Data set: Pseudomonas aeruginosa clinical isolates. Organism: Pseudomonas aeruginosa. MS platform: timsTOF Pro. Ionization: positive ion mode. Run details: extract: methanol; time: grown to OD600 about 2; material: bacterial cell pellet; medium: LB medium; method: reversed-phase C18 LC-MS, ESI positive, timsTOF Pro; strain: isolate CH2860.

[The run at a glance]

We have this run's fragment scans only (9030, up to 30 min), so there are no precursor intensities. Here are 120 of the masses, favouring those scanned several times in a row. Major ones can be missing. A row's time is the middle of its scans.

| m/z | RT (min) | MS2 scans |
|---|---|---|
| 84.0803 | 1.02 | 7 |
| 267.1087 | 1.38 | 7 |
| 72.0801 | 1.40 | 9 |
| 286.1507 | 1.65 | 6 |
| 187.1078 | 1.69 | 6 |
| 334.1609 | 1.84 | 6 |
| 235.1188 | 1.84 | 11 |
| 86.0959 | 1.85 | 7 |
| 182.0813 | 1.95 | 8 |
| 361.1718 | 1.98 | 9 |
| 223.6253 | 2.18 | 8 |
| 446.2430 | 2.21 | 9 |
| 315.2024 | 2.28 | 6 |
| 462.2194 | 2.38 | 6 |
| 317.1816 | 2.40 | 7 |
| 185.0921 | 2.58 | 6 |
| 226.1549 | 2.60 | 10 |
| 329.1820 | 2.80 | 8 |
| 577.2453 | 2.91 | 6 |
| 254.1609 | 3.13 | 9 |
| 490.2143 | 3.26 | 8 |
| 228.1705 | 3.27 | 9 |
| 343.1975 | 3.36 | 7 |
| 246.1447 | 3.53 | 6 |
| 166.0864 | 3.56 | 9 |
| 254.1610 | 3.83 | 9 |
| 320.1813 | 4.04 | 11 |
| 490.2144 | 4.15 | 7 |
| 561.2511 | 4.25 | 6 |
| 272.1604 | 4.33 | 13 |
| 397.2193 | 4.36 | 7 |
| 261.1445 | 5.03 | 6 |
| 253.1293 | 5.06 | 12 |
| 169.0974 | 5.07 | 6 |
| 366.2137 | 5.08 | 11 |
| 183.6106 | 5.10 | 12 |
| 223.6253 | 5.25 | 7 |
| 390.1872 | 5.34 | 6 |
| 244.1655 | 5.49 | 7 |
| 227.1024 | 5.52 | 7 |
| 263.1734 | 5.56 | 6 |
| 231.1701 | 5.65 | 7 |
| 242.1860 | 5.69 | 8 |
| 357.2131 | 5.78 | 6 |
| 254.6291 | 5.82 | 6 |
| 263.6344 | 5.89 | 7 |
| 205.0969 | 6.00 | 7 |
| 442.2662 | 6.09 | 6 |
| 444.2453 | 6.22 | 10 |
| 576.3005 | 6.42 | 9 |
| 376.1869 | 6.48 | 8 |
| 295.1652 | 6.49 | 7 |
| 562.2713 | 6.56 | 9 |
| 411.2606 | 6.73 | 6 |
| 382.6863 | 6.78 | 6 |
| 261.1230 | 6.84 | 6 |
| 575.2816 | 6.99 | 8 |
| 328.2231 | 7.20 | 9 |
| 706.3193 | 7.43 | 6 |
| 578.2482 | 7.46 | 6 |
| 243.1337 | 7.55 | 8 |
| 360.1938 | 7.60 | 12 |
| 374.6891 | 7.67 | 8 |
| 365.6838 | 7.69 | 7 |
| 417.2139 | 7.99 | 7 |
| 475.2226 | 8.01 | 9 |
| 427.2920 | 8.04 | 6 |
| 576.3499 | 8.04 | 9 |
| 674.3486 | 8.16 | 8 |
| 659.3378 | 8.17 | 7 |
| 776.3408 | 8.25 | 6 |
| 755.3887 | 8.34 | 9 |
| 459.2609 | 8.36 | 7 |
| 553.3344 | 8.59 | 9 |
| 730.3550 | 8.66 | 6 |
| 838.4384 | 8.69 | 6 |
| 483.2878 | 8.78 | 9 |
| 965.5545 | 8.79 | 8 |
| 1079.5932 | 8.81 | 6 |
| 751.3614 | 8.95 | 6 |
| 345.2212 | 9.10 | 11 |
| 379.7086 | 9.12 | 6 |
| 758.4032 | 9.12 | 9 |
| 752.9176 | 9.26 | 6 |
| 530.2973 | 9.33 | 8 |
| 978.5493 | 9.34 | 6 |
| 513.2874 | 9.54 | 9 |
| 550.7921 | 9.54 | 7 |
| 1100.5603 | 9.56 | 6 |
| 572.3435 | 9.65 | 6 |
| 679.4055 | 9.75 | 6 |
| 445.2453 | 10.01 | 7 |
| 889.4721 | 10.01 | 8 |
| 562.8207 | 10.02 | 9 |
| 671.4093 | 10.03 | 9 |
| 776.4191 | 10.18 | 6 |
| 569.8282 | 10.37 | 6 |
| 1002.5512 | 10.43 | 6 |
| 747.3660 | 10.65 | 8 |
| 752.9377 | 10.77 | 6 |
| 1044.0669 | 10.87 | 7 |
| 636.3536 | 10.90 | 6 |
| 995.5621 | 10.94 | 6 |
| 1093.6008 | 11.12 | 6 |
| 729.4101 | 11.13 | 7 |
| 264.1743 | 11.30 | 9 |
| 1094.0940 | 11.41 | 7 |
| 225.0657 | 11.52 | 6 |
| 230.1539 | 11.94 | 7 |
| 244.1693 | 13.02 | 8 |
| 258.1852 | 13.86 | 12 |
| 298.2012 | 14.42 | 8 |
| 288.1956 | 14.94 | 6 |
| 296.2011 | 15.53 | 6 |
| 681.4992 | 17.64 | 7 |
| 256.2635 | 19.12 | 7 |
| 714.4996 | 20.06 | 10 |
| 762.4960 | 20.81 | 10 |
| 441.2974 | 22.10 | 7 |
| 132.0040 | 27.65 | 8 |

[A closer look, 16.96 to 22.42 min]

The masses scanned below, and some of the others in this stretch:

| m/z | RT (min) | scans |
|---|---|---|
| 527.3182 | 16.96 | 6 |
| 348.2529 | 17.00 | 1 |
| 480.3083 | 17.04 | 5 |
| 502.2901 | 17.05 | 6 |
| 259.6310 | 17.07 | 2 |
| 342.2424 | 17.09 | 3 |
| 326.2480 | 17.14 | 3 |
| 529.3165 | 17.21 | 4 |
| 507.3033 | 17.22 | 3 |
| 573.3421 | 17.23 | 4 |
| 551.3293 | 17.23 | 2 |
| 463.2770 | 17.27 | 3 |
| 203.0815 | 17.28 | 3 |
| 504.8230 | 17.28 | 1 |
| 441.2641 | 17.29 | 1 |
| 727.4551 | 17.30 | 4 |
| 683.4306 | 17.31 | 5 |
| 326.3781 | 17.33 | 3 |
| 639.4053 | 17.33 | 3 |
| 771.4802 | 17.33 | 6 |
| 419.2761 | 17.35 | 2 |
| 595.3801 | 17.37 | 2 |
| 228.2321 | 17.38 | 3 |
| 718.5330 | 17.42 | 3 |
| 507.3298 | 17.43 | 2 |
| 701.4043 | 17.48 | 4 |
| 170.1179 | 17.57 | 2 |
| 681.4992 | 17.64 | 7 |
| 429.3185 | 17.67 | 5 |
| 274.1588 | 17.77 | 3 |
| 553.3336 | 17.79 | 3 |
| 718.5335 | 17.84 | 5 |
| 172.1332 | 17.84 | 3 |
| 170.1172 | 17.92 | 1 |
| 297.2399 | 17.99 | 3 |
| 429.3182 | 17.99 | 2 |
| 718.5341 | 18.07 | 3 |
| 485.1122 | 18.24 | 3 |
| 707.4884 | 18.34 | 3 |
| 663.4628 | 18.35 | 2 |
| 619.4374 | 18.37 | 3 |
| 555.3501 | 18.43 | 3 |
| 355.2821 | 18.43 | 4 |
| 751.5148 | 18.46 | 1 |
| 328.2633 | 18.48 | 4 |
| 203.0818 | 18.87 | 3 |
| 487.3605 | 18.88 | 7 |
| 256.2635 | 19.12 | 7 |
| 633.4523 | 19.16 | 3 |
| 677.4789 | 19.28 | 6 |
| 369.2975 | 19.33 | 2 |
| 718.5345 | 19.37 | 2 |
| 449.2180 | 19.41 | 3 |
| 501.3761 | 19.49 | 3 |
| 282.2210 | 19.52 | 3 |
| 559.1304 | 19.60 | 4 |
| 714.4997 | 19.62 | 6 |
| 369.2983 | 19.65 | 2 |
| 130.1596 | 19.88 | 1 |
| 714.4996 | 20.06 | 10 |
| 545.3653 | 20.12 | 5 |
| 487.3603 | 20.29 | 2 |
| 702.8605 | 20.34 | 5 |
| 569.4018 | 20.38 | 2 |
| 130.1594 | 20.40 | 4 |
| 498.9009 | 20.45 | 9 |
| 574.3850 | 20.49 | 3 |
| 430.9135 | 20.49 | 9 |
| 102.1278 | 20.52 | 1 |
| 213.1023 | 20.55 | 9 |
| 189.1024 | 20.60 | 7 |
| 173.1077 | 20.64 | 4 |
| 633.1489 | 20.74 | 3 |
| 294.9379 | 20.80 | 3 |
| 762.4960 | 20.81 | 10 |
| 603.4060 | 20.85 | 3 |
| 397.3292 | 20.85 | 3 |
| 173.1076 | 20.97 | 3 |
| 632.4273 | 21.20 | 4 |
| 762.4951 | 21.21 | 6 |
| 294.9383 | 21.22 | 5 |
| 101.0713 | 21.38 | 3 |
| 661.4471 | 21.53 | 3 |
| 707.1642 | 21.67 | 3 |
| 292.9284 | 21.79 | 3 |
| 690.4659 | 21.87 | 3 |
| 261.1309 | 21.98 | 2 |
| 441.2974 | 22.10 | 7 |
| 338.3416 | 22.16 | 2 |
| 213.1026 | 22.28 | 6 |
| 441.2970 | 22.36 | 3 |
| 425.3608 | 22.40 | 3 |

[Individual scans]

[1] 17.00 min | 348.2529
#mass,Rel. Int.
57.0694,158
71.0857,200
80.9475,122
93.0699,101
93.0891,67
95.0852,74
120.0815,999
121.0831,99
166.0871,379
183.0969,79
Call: Tentative: N-Dodecanoylphenylalanine (C21H33NO3, [M+H]+), CCCCCCCCCCCC(=O)NC(Cc1ccccc1)C(=O)O, or a close isomer. Branching and double-bond position are not determined by this spectrum.
Fragment ions:
- 57.0694 C4H9+
- 71.0857 C5H11+
- 95.0852 C7H11+
- 120.0815 C8H10N+
- 166.0871 C9H12NO2+

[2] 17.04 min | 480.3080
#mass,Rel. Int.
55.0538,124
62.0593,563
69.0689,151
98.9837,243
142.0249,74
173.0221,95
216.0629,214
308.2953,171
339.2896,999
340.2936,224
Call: [M+H]+ of LPE 18:1, C23H46NO7P (rule-based lipid annotation).
Fragment ions:
- 55.0538 C4H7+
- 62.0593 C2H8NO+
- 98.9837 H4O4P+
- 216.0629 C5H15NO6P+
- 308.2953 C20H38NO+
- 339.2896 C21H39O3+

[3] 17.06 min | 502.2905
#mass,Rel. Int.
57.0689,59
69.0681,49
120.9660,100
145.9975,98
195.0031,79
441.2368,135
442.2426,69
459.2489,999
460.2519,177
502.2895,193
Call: Elutes with scan 2, and together they fit one molecule, C23H46NO7P, as [M+H]+ there and [M+Na]+ here. That would make the ion C23H46NNaO7P+.
Fragment ions:
- 145.9975 C2H6NNaO3P+
- 195.0031 C3H9NaO6P+
- 441.2368 C21H39NaO6P+ (loss of C2H7NO)
- 459.2489 C21H41NaO7P+ (loss of C2H5N)
- 502.2895 precursor

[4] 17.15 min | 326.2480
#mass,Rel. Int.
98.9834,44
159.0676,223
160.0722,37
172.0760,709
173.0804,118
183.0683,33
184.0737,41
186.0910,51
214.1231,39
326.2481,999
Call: Likely formula C22H31NO ([M+H]+, ion C22H32NO+). (p = 0.93). Likely class: Quinolines and derivatives.
Fragment ions:
- 159.0676 C10H9NO+•
- 172.0760 C11H10NO+
- 186.0910 C12H12NO+
- 214.1231 C14H16NO+
- 326.2481 precursor

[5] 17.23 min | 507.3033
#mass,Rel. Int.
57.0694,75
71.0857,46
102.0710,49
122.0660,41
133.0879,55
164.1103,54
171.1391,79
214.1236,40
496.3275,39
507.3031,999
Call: Low-mass fragments fit 71.0857 C5H11+, 57.0694 C4H9+.

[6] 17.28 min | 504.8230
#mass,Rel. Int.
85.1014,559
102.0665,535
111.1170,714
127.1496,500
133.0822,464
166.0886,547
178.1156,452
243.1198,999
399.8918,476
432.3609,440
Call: Low-mass fragments fit 111.1170 C8H15+, 85.1014 C6H13+.

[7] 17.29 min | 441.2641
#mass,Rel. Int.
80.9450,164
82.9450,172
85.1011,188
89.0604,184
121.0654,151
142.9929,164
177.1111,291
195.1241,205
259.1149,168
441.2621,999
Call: Best ion formula, uncertain: C27H37O5+. A better scan would help confirm this.

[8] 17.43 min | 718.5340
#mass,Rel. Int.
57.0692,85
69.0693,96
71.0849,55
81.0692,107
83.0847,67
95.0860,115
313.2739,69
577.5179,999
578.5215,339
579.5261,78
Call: phosphatidylethanolamine; PE 34:1; C39H76NO8P; [M+H]+.
Fragment ions:
- 57.0692 C4H9+
- 69.0693 C5H9+
- 71.0849 C5H11+
- 81.0692 C6H9+
- 83.0847 C6H11+
- 95.0860 C7H11+
- 313.2739 C19H37O3+
- 577.5179 C37H69O4+

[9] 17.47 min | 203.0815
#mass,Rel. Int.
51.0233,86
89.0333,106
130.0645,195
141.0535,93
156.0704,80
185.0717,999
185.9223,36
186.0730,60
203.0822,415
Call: Likely formula C11H10N2O2 ([M+H]+, ion C11H11N2O2+). (p = 0.93).
Fragment ions:
- 51.0233 C4H3+
- 130.0645 C9H8N+ (loss of C2H3NO2)
- 185.0717 C11H9N2O+ (loss of H2O)
- 203.0822 precursor
Structure candidates for C11H10N2O2 [M+H]+, most likely first:
- Vasicinone, O=c1c2ccccc2nc2n1CCC2O, p=17%
- other, p=83%

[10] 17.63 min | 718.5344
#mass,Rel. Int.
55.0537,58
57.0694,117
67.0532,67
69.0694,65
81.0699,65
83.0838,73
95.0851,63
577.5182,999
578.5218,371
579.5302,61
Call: Level 3: PE 34:1 | C39H76NO8P | [M+H]+.
Fragment ions:
- 55.0537 C4H7+
- 57.0694 C4H9+
- 69.0694 C5H9+
- 81.0699 C6H9+
- 95.0851 C7H11+
- 577.5182 C37H69O4+

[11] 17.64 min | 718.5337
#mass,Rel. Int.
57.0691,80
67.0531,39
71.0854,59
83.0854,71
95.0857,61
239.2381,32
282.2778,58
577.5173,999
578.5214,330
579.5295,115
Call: [M+H]+ of PE 34:1, C39H76NO8P (rule-based lipid annotation).
Fragment ions:
- 57.0691 C4H9+
- 71.0854 C5H11+
- 83.0854 C6H11+
- 95.0857 C7H11+
- 577.5173 C37H69O4+

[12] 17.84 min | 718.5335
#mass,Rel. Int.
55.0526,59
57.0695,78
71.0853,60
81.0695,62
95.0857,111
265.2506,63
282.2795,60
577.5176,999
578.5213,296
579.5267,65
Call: Fragments are those of a phosphatidylethanolamine. Mass fits PE 34:1, C39H76NO8P, as [M+H]+.
Fragment ions:
- 57.0695 C4H9+
- 71.0853 C5H11+
- 81.0695 C6H9+
- 95.0857 C7H11+
- 282.2795 C18H36NO+
- 577.5176 C37H69O4+

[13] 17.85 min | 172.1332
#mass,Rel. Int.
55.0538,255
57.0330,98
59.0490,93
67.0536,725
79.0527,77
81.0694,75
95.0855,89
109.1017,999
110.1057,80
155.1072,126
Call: Ion formula C9H18NO2+; adduct and structure open. (p = 1.00).
Fragment ions:
- 55.0538 C4H7+
- 57.0330 C3H5O+
- 59.0490 C3H7O+
- 67.0536 C5H7+
- 81.0694 C6H9+ (loss of C3H9NO2)
- 95.0855 C7H11+ (loss of C2H7NO2)
- 109.1017 C8H13+ (loss of CH5NO2)
- 155.1072 C9H15O2+ (loss of NH3)

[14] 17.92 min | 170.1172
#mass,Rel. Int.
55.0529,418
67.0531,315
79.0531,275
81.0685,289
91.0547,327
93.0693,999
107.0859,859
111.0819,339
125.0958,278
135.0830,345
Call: Ion formula C9H16NO2+; adduct and structure open. A better scan would help confirm this.

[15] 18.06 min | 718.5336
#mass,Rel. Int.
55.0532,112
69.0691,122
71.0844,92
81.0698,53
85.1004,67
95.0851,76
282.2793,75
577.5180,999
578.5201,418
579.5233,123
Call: PE 34:1, C39H76NO8P, [M+H]+; phosphatidylethanolamine by its class-specific fragments.
Fragment ions:
- 69.0691 C5H9+
- 81.0698 C6H9+
- 85.1004 C6H13+
- 95.0851 C7H11+
- 282.2793 C18H36NO+
- 577.5180 C37H69O4+

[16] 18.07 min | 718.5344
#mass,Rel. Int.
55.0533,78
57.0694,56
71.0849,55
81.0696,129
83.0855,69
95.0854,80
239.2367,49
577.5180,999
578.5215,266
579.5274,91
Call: Level 3: PE 34:1 | C39H76NO8P | [M+H]+.
Fragment ions:
- 55.0533 C4H7+
- 57.0694 C4H9+
- 71.0849 C5H11+
- 81.0696 C6H9+
- 83.0855 C6H11+
- 95.0854 C7H11+
- 239.2367 C16H31O+
- 577.5180 C37H69O4+

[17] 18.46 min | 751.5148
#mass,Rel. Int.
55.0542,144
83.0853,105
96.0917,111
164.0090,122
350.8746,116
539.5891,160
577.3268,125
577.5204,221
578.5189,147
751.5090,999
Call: Low-mass fragments fit 83.0853 C6H11+, 55.0542 C4H7+.

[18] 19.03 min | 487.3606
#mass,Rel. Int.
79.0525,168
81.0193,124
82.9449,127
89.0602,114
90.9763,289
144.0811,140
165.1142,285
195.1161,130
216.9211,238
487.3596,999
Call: Low-mass fragments fit 144.0811 C10H10N+, 89.0602 C4H9O2+. Possible markers: 89.0602 (polyethylene glycol unit).

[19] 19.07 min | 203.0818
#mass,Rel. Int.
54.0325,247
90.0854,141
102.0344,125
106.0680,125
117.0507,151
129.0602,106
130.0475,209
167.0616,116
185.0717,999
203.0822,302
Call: Likely formula C11H10N2O2 ([M+H]+, ion C11H11N2O2+). (p = 0.94).
Fragment ions:
- 102.0344 C7H4N+
- 185.0717 C11H9N2O+ (loss of H2O)
- 203.0822 precursor
Structure candidates for C11H10N2O2 [M+H]+, most likely first:
- Vasicinone, O=c1c2ccccc2nc2n1CCC2O, p=39%
- 3-[(1-oxidopyrimidin-1-ium-5-yl)methyl]phenol, [O-][n+]1cncc(Cc2cccc(O)c2)c1, p=3%
- other, p=58%

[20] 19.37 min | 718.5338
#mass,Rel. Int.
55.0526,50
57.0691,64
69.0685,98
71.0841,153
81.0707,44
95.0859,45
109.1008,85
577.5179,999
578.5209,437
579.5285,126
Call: [M+H]+ of PE 34:1, C39H76NO8P (rule-based lipid annotation).
Fragment ions:
- 57.0691 C4H9+
- 81.0707 C6H9+
- 95.0859 C7H11+
- 109.1008 C8H13+
- 577.5179 C37H69O4+

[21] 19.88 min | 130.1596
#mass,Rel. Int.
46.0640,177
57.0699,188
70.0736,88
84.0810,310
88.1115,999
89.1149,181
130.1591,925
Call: Ion formula C8H20N+; adduct and structure open. (p = 1.00).
Fragment ions:
- 57.0699 C4H9+ (loss of C4H11N)
- 88.1115 C5H14N+ (loss of C3H6)
- 130.1591 precursor

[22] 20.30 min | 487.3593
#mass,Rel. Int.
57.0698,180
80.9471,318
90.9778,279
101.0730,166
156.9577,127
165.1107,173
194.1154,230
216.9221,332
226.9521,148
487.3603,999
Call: Low-mass fragments fit 57.0698 C4H9+.

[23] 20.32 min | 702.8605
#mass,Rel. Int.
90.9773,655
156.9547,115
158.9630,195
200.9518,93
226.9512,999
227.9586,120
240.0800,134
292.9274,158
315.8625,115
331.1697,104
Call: Likely salt cluster ion. A better scan would help confirm this. (p = 0.80)

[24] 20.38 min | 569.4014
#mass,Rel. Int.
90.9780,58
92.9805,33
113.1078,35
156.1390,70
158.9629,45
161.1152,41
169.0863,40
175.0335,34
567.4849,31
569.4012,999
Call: Low-mass fragments fit 156.1390 C9H18NO+, 113.1078 C6H13N2+.

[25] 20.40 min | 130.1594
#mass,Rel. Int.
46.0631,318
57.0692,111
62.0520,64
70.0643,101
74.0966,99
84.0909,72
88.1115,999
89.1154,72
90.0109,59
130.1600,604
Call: Ion formula C8H20N+; adduct and structure open. (p = 1.00).
Fragment ions:
- 57.0692 C4H9+ (loss of C4H11N)
- 74.0966 C4H12N+ (loss of C4H8)
- 88.1115 C5H14N+ (loss of C3H6)
- 130.1600 precursor

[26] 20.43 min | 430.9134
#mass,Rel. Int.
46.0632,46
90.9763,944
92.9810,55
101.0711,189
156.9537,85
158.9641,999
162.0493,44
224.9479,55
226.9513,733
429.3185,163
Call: Likely salt cluster ion. (p = 0.84)

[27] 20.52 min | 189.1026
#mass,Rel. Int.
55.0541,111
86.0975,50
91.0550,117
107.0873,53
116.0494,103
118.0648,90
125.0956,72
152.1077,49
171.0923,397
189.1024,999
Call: Likely formula C11H12N2O ([M+H]+, ion C11H13N2O+). (p = 0.90).
Fragment ions:
- 55.0541 C4H7+
- 91.0550 C7H7+ (loss of C4H6N2O)
- 116.0494 C8H6N+ (loss of C3H7NO)
- 118.0648 C8H8N+ (loss of C3H5NO)
- 171.0923 C11H11N2+ (loss of H2O)
- 189.1024 precursor

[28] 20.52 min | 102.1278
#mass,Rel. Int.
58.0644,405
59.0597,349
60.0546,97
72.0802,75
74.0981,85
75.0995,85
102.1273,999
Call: Ion formula C6H16N+; adduct and structure open. A better scan would help confirm this.

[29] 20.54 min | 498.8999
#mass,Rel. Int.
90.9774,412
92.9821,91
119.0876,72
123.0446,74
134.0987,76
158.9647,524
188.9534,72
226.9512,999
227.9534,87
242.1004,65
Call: Likely salt cluster ion. (p = 0.80)

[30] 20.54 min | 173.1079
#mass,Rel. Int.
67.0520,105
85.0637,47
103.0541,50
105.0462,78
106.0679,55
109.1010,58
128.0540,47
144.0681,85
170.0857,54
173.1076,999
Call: Best ion formula, uncertain: C11H13N2+. A better scan would help confirm this.

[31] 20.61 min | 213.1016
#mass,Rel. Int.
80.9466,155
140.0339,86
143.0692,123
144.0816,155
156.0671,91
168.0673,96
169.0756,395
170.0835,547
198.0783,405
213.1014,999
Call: Likely formula C13H12N2O ([M+H]+, ion C13H13N2O+). A better scan would help confirm this. (p = 0.89).
Fragment ions:
- 144.0816 C10H10N+ (loss of C3H3NO)
- 169.0756 C11H9N2+ (loss of C2H4O)
- 170.0835 C11H10N2+•
- 198.0783 C12H10N2O+•
- 213.1014 precursor
Structure candidates for C13H12N2O [M+H]+, most likely first:
- Harmine, COc1ccc2c(c1)[nH]c1c(C)nccc12, p=23%
- 6-Methoxyharman, COc1ccc2[nH]c3c(C)nccc3c2c1, p=11%
- other, p=66%

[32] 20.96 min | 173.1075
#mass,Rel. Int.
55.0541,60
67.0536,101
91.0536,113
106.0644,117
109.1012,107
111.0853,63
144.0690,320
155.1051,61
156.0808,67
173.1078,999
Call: Ion formula C11H13N2+; adduct and structure open. (p = 0.95).
Fragment ions:
- 55.0541 C4H7+
- 67.0536 C5H7+
- 91.0536 C7H7+ (loss of C4H6N2)
- 106.0644 C7H8N+ (loss of C4H5N)
- 144.0690 C9H8N2+•
- 156.0808 C11H10N+ (loss of NH3)
- 173.1078 precursor

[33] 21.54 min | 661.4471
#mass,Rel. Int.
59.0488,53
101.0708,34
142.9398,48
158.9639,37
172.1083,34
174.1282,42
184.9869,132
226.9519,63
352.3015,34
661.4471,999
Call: Low-mass fragments fit 174.1282 C12H16N+, 101.0708 C4H9N2O+, 59.0488 C3H7O+.

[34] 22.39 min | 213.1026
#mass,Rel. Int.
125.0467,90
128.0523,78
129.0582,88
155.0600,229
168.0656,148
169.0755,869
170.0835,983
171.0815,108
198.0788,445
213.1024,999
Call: Tentative: Harmine (C13H12N2O, [M+H]+), c1cc2c([nH]c3cc(OC)ccc32)c(C)n1, or a close isomer.
Fragment ions:
- 155.0600 C10H7N2+ (loss of C3H6O)
- 169.0755 C11H9N2+ (loss of C2H4O)
- 170.0835 C11H10N2+•
- 198.0788 C12H10N2O+•
- 213.1024 precursor

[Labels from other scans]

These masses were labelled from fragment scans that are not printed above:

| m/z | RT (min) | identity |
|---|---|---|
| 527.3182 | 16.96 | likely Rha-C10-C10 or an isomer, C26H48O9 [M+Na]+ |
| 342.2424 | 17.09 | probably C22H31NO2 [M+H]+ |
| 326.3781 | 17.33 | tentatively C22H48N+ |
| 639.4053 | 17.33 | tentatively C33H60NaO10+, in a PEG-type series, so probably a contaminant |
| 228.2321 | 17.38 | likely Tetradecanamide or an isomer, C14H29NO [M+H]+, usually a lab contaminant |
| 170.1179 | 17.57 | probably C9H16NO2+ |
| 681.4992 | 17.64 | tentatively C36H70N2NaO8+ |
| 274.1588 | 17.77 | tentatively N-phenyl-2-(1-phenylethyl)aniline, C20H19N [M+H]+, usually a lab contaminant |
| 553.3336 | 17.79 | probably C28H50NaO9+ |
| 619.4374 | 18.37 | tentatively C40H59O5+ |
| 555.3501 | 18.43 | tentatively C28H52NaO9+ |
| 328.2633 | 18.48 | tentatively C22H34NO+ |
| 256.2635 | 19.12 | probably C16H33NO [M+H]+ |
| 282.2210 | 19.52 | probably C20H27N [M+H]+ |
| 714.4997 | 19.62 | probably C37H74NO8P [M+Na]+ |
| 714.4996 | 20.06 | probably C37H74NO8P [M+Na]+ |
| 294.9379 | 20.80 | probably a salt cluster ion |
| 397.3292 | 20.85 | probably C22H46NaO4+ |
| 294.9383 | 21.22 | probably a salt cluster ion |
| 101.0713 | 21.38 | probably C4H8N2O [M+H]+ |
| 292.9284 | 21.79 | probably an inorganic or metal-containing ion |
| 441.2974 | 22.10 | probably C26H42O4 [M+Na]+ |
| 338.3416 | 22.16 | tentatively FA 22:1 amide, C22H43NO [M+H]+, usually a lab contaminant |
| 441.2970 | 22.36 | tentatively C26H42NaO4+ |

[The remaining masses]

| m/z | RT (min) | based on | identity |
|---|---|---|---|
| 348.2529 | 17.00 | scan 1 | tentatively N-Dodecanoylphenylalanine or an isomer, C21H33NO3 [M+H]+ |
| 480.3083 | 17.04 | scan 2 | LPE 18:1, C23H46NO7P [M+H]+ |
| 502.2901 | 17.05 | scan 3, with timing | probably [M+Na]+ of the molecule that gives 480.3083 (LPE 18:1) |
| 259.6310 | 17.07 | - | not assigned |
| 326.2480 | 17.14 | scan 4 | probably C22H31NO [M+H]+ |
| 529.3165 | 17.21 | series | probably a PEG-type polymer or detergent, one of a series with steps of C2H4O |
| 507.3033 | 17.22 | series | probably a PEG-type polymer or detergent, one of a series with steps of C2H4O |
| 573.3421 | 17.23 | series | probably a PEG-type polymer or detergent, one of a series with steps of C2H4O |
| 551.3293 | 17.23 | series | probably a PEG-type polymer or detergent, one of a series with steps of C2H4O |
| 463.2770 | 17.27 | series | probably a PEG-type polymer or detergent, one of a series with steps of C2H4O |
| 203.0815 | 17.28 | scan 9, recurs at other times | probably C11H10N2O2 [M+H]+ (perhaps background, or a peak's tail) |
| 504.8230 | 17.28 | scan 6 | not assigned |
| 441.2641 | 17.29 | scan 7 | tentatively C27H37O5+, in a PEG-type series, so probably a contaminant |
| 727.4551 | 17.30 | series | probably a PEG-type polymer or detergent, one of a series with steps of C2H4O |
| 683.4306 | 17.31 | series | probably a PEG-type polymer or detergent, one of a series with steps of C2H4O |
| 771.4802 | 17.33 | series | probably a PEG-type polymer or detergent, one of a series with steps of C2H4O |
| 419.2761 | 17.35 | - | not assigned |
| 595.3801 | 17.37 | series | probably a PEG-type polymer or detergent, one of a series with steps of C2H4O |
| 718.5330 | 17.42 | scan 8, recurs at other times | PE 34:1, C39H76NO8P [M+H]+ (perhaps background, or a peak's tail) |
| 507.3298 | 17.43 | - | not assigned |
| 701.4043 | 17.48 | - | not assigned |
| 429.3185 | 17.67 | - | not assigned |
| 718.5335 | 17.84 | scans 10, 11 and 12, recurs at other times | PE 34:1, C39H76NO8P [M+H]+ (perhaps background, or a peak's tail) |
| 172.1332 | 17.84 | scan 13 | C9H18NO2+ |
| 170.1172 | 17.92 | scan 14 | probably C9H16NO2+ |
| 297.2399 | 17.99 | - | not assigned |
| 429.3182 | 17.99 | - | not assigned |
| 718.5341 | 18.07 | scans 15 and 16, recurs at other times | PE 34:1, C39H76NO8P [M+H]+ (perhaps background, or a peak's tail) |
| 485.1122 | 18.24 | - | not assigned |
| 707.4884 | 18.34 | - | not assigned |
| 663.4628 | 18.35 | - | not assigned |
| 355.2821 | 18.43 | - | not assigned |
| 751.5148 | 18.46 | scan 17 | not assigned |
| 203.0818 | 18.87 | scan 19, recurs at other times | probably C11H10N2O2 [M+H]+ (perhaps background, or a peak's tail) |
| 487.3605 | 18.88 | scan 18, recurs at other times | not assigned (perhaps background, or a peak's tail) |
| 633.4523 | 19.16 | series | probably a PEG-type polymer or detergent, one of a series with steps of C2H4O |
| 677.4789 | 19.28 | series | probably a PEG-type polymer or detergent, one of a series with steps of C2H4O |
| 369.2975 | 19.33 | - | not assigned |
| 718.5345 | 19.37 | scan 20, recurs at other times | PE 34:1, C39H76NO8P [M+H]+ (perhaps background, or a peak's tail) |
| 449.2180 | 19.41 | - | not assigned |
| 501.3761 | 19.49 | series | probably a PEG-type polymer or detergent, one of a series with steps of C2H4O |
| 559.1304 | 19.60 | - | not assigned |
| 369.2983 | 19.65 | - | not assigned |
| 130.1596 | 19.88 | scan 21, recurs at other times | C8H20N+ (perhaps background, or a peak's tail) |
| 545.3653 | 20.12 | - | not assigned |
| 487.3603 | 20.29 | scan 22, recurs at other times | not assigned (perhaps background, or a peak's tail) |
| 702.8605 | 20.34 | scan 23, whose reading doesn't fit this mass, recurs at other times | not assigned (perhaps background, or a peak's tail) |
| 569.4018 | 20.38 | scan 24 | not assigned |
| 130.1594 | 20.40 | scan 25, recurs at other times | C8H20N+ (perhaps background, or a peak's tail) |
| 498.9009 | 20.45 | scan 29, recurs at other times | probably a salt cluster ion (perhaps background, or a peak's tail) |
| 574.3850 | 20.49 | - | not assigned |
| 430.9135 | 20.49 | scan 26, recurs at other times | probably a salt cluster ion (perhaps background, or a peak's tail) |
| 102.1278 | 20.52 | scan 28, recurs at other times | probably C6H16N+ (perhaps background, or a peak's tail) |
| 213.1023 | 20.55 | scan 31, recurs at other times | probably C13H12N2O [M+H]+ (perhaps background, or a peak's tail) |
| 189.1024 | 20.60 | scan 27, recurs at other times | probably C11H12N2O [M+H]+ (perhaps background, or a peak's tail) |
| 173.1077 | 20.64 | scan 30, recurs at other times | tentatively C11H13N2+ (perhaps background, or a peak's tail) |
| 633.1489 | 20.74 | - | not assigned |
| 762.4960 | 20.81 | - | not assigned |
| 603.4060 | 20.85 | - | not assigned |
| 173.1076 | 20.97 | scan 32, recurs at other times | C11H13N2+ (perhaps background, or a peak's tail) |
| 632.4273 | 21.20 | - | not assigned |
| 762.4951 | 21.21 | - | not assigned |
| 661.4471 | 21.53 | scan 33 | not assigned |
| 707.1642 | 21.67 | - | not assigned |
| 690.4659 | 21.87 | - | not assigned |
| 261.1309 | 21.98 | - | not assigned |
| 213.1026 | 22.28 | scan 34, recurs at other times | tentatively Harmine or an isomer, C13H12N2O [M+H]+ (perhaps background, or a peak's tail) |
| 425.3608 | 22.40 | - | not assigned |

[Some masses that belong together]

- At 17.04 min, 2 masses probably come from one molecule, LPE 18:1 (C23H46NO7P): 480.3083 [M+H]+ and 502.2901 [M+Na]+.